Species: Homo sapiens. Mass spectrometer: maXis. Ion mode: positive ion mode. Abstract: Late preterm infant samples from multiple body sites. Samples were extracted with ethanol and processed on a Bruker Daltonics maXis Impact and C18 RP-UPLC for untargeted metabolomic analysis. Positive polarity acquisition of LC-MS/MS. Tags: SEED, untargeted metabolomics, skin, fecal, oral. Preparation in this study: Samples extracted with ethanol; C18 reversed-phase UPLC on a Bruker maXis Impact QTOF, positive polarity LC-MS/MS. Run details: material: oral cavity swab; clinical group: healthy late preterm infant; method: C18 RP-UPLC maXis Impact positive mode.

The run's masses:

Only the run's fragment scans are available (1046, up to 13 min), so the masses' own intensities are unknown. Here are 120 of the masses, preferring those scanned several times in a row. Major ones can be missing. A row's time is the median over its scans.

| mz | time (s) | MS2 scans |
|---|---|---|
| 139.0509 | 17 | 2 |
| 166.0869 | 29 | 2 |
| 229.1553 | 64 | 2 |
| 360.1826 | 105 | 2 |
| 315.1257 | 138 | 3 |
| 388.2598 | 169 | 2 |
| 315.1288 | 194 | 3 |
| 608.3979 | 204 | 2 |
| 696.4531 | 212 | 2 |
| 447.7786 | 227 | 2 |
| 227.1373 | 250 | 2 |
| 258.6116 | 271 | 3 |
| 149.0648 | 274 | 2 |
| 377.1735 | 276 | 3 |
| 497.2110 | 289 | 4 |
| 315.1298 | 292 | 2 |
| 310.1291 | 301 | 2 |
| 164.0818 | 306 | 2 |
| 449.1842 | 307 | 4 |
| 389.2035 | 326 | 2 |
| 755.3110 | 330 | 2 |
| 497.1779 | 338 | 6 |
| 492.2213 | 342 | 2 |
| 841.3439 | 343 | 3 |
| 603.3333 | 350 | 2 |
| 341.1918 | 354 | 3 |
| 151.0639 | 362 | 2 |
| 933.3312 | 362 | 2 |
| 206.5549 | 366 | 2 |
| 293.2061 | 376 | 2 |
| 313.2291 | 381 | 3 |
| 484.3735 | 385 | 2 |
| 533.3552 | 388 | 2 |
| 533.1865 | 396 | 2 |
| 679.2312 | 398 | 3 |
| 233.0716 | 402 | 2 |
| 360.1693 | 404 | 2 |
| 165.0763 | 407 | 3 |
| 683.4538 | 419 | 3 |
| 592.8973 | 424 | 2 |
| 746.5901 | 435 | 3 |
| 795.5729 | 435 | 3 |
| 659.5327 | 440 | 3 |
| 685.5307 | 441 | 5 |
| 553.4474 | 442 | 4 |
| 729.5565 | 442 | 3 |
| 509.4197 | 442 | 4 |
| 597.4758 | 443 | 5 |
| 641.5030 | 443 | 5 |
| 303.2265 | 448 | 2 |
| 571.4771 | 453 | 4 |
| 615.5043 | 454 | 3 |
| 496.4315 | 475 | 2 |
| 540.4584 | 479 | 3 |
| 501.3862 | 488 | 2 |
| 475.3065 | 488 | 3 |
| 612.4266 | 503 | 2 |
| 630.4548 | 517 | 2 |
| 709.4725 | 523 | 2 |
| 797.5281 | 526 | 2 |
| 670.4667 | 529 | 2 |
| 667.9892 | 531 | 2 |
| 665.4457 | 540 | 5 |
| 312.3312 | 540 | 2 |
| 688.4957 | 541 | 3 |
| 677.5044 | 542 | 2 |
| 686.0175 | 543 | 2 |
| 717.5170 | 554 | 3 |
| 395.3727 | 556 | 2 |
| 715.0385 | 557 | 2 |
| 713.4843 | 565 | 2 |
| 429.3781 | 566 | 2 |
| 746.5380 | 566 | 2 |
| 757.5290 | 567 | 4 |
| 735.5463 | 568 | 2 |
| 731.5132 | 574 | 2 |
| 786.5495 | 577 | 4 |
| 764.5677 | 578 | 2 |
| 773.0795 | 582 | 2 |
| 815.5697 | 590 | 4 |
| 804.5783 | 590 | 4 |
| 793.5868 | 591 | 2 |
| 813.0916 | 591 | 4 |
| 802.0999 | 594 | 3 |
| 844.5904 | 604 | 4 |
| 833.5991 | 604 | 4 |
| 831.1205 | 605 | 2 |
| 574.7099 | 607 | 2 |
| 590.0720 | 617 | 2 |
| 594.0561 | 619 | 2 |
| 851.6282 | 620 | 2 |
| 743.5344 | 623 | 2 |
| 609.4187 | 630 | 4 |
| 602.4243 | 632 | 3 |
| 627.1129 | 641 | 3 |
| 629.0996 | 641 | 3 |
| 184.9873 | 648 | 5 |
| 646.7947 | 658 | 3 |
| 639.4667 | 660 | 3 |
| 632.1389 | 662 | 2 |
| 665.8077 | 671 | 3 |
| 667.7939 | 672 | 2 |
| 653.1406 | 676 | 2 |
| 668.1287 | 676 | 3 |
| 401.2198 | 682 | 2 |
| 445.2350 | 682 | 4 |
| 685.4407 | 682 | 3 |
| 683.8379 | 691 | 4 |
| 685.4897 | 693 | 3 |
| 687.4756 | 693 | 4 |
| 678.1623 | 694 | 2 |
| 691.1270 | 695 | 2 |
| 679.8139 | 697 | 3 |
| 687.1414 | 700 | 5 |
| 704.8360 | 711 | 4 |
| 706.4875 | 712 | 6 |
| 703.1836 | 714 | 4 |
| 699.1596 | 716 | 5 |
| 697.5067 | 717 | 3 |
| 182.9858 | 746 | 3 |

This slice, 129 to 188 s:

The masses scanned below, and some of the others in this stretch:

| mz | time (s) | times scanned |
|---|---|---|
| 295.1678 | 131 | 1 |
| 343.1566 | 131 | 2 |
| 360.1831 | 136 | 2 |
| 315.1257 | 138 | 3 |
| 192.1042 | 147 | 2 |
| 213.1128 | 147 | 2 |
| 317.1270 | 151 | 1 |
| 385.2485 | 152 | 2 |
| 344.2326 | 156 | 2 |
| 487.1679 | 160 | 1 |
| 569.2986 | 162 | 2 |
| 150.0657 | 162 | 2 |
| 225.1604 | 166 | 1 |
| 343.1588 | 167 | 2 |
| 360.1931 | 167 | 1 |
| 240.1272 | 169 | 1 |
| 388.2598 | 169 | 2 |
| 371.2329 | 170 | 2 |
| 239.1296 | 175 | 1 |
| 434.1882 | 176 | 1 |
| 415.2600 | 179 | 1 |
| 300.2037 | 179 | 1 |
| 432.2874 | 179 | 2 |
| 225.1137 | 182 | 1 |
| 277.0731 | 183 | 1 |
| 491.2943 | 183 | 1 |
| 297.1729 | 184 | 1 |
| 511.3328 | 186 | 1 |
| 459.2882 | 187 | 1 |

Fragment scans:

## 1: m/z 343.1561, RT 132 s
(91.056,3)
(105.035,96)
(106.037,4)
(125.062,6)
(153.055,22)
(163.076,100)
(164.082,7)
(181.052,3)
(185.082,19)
[M+H]+ of C20H22O5; probably Di(propylene glycol) dibenzoate, CC(COCC(C)OC(=O)c1ccccc1)OC(=O)c1ccccc1 or a near isomer.
Fragment ions: m/z 105.035 C7H5O+; m/z 153.055 C8H9O3+; m/z 163.076 C10H11O2+; m/z 185.082 C9H13O4+
Possible structures for C20H22O5 [M+H]+ (probability): Di(propylene glycol) dibenzoate, CC(COCC(C)OC(=O)c1ccccc1)OC(=O)c1ccccc1 (41%); 2-(2-benzoyloxypropoxy)propyl benzoate, CC(COC(=O)c1ccccc1)OCC(C)OC(=O)c1ccccc1 (19%); 3-(3-benzoyloxypropoxy)propyl benzoate, O=C(OCCCOCCCOC(=O)c1ccccc1)c1ccccc1 (9%); 2-(1-benzoyloxypropan-2-yloxy)propyl benzoate, CC(COC(=O)c1ccccc1)OC(C)COC(=O)c1ccccc1 (7%); other (24%)

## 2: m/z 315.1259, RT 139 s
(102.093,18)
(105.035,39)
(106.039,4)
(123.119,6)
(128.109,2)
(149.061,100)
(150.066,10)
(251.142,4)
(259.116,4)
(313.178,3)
[M+H]+ of C18H18O5; probably Diethylene glycol dibenzoate, O=C(OCCOCCOC(=O)c1ccccc1)c1ccccc1 or a near isomer.
Fragment ions: m/z 105.035 C7H5O+; m/z 149.061 C9H9O2+
Possible structures for C18H18O5 [M+H]+ (probability): Diethylene glycol dibenzoate, O=C(OCCOCCOC(=O)c1ccccc1)c1ccccc1 (47%); other (53%)

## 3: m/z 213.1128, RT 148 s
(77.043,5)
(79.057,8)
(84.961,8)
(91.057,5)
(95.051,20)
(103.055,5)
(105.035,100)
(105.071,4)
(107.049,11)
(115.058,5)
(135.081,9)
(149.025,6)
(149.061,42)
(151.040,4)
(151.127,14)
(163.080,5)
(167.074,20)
Likely formula C11H16O4 ([M+H]+, ion C11H17O4+).
Fragment ions: m/z 95.051 C6H7O+; m/z 103.055 C8H7+; m/z 105.035 C7H5O+; m/z 105.071 C8H9+; m/z 107.049 C7H7O+; m/z 135.081 C9H11O+ (loss of C2H6O3); m/z 149.061 C9H9O2+
Possible structures for C11H16O4 [M+H]+ (probability): 4-(3-hydroxypropyl)-2,6-dimethoxyphenol, COc1cc(CCCO)cc(OC)c1O (10%); 2-[2-hydroxyethoxy(phenyl)methoxy]ethanol, OCCOC(OCCO)c1ccccc1 (4%); other (86%)

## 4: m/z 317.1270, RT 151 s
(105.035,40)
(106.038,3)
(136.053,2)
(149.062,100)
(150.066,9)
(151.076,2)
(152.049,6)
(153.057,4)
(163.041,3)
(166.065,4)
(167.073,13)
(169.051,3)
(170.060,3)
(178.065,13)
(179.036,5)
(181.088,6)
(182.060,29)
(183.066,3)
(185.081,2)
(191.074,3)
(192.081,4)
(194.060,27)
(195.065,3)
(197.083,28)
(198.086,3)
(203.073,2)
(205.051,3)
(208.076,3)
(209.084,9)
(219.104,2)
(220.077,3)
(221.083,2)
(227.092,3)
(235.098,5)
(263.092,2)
The ion is C18H19O5+. What was isolated is the M+2 isotope of that ion.

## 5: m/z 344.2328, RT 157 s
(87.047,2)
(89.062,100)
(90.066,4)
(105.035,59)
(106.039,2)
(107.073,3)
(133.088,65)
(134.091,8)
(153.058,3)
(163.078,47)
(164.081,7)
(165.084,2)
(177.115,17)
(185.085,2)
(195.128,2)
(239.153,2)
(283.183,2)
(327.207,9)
Likely heptaethylene glycol, OCCOCCOCCOCCOCCOCCOCCO (C14H30O8, [M+NH4]+).
Fragment ions: m/z 89.062 C4H9O2+; m/z 105.035 C7H5O+; m/z 133.088 C6H13O3+
Possible structures for C14H30O8 [M+NH4]+ (probability): heptaethylene glycol, OCCOCCOCCOCCOCCOCCOCCO (88%); other (12%)

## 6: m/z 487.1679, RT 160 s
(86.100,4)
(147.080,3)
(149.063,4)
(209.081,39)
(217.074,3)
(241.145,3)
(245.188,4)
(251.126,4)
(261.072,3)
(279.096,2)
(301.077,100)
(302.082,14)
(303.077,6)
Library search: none. Formula candidates: C19H27N4O11+, score 0.10.

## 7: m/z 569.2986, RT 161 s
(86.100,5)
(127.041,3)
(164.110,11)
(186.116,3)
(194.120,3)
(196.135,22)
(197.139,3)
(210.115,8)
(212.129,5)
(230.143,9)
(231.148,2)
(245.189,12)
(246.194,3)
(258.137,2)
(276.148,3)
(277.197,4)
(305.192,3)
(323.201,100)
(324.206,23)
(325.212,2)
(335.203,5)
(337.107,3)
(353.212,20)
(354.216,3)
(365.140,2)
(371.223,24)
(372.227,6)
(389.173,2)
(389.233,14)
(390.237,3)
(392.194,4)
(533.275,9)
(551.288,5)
Best ion formula, uncertain: C26H46N2NaO10+. This ion alone may not settle the call.

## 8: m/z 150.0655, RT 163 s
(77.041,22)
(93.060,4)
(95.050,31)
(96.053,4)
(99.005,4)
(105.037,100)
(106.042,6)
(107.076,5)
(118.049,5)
Likely formula C7H7N3O ([M+H]+, ion C7H8N3O+). Some main peaks are unassigned, so the spectrum may be mixed.

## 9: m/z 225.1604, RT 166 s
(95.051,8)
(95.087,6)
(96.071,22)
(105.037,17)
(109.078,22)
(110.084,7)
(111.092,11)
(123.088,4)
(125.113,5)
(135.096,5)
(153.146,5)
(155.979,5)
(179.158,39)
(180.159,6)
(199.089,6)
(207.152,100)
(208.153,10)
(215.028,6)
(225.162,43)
Likely formula C12H20N2O2 ([M+H]+, ion C12H21N2O2+). This scan alone may not settle the call.
Fragment ions: m/z 95.087 C7H11+; m/z 109.078 C6H9N2+; m/z 111.092 C6H11N2+; m/z 207.152 C12H19N2O+ (loss of H2O); m/z 225.162 C12H21N2O2+ precursor

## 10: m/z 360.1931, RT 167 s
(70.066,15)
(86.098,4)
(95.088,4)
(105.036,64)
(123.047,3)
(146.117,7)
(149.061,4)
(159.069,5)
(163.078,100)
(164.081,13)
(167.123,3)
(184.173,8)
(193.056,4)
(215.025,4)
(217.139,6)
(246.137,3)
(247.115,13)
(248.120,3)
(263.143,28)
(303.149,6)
The ion is C19H26N3O4+. This scan alone may not settle the call. Some main peaks are unassigned, so the spectrum may be mixed.

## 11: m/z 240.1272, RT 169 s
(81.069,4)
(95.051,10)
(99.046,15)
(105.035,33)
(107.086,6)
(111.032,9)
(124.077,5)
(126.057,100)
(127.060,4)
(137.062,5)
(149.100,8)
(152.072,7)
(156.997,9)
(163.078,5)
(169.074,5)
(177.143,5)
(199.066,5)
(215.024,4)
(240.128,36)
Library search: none. No confident formula. Fragments with one fitting formula: 107.086 C8H11+, 99.046 C5H7O2+.

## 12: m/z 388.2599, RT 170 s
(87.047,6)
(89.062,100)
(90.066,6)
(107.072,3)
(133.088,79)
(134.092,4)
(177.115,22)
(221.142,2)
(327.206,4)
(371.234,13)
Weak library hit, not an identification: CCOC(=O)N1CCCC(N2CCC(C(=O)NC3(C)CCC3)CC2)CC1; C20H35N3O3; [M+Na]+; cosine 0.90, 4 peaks. No confident formula. Losses from the precursor: NH3 to 371.234. Fragments with one fitting formula: 89.062 C4H9O2+.

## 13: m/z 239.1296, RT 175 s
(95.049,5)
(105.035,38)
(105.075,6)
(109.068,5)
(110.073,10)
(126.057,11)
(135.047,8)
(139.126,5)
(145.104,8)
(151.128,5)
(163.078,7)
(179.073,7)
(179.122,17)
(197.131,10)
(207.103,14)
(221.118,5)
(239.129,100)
Best ion formula, uncertain: C13H19O4+. This scan alone may not settle the call.

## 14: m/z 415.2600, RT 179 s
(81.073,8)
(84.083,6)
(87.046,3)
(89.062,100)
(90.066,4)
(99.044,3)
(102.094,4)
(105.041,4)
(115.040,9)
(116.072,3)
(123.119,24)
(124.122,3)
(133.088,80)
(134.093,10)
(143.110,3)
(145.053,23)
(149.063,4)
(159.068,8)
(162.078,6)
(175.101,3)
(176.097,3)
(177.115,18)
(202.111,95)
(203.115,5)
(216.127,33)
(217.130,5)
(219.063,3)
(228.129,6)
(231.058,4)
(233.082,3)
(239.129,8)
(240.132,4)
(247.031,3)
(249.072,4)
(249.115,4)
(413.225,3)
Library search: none. No confident formula. Fragments with one fitting formula: 89.062 C4H9O2+, 84.083 C5H10N+.

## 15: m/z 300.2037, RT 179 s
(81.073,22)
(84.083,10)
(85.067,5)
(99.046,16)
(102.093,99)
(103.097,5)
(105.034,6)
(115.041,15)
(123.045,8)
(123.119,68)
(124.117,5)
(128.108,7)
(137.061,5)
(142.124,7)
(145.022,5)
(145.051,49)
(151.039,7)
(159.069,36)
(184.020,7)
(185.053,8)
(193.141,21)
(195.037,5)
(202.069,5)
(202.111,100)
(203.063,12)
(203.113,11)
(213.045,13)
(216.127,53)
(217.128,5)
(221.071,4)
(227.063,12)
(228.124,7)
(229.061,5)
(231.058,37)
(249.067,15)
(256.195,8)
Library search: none. No confident formula. Fragments with one fitting formula: 123.119 C9H15+, 99.046 C5H7O2+.

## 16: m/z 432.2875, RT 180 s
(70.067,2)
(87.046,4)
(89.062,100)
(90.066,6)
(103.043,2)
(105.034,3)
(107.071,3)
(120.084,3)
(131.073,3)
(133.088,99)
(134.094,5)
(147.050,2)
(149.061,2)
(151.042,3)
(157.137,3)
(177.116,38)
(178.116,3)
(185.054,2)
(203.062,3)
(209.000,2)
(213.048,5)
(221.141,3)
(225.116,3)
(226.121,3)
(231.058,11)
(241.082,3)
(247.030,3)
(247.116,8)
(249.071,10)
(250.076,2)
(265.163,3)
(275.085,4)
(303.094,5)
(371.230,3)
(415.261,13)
Best ion formula, uncertain: C24H38N3O4+. This scan alone may not settle the call.
Fragment ions: m/z 87.046 C4H7O2+; m/z 415.261 C24H35N2O4+ (loss of NH3)

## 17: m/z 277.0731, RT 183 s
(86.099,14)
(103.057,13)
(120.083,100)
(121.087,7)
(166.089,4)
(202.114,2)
Best ion formula, uncertain: C14H13O6+. This scan alone may not settle the call. Some main peaks are unassigned, so the spectrum may be mixed.

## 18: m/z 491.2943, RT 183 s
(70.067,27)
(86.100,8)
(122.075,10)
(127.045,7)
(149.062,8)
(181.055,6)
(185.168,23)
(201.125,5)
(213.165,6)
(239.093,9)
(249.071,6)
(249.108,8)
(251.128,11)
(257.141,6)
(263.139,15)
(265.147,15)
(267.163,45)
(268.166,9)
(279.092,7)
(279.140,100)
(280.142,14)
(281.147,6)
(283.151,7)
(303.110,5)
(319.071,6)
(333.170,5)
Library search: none. Formula candidates: C27H43N2O4S+, score 0.08.

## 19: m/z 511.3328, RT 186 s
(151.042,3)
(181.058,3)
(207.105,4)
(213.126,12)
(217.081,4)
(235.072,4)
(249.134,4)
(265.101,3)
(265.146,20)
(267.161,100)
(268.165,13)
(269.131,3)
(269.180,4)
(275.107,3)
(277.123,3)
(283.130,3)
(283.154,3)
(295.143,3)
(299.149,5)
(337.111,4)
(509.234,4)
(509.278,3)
Best ion formula, uncertain: C25H44N5O6+. What was isolated is the M+1 isotope of that ion.

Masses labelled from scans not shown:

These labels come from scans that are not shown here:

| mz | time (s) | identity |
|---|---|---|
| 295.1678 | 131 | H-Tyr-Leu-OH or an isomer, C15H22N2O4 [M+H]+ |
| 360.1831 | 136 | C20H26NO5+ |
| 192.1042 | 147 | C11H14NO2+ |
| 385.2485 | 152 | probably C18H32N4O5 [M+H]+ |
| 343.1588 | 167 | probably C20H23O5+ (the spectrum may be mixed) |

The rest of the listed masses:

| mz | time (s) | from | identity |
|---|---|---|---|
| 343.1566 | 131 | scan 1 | likely Di(propylene glycol) dibenzoate or an isomer, C20H22O5 [M+H]+, usually a lab contaminant |
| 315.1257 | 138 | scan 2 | likely Diethylene glycol dibenzoate or an isomer, C18H18O5 [M+H]+, usually a lab contaminant |
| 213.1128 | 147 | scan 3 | probably C11H16O4 [M+H]+ |
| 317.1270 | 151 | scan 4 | perhaps an isotope peak of C18H19O5+ |
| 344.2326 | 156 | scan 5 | likely heptaethylene glycol, C14H30O8 [M+NH4]+, usually a lab contaminant |
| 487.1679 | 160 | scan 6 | unlabelled |
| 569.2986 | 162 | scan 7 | tentatively C26H46N2NaO10+ |
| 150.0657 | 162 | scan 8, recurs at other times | probably C7H7N3O [M+H]+ (the spectrum may be mixed) (perhaps background, or a peak's tail) |
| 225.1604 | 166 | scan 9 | probably C12H20N2O2 [M+H]+ |
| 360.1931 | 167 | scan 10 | probably C19H26N3O4+ (the spectrum may be mixed) |
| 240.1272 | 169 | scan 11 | unlabelled |
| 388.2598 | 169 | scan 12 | unlabelled |
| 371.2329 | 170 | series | probably an ethoxylated polymer, one of a series 44.026 Da apart in neutral mass |
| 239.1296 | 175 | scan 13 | tentatively C13H19O4+ |
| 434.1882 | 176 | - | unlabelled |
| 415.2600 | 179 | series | probably an ethoxylated polymer, one of a series 44.026 Da apart in neutral mass |
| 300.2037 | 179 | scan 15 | unlabelled |
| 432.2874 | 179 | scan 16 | tentatively C24H38N3O4+ |
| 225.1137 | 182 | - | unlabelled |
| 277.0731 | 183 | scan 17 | tentatively C14H13O6+ (the spectrum may be mixed) |
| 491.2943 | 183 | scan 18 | unlabelled |
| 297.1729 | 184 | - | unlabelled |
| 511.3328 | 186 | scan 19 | perhaps an isotope peak of C25H44N5O6+ |
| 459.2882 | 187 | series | probably an ethoxylated polymer, one of a series 44.026 Da apart in neutral mass |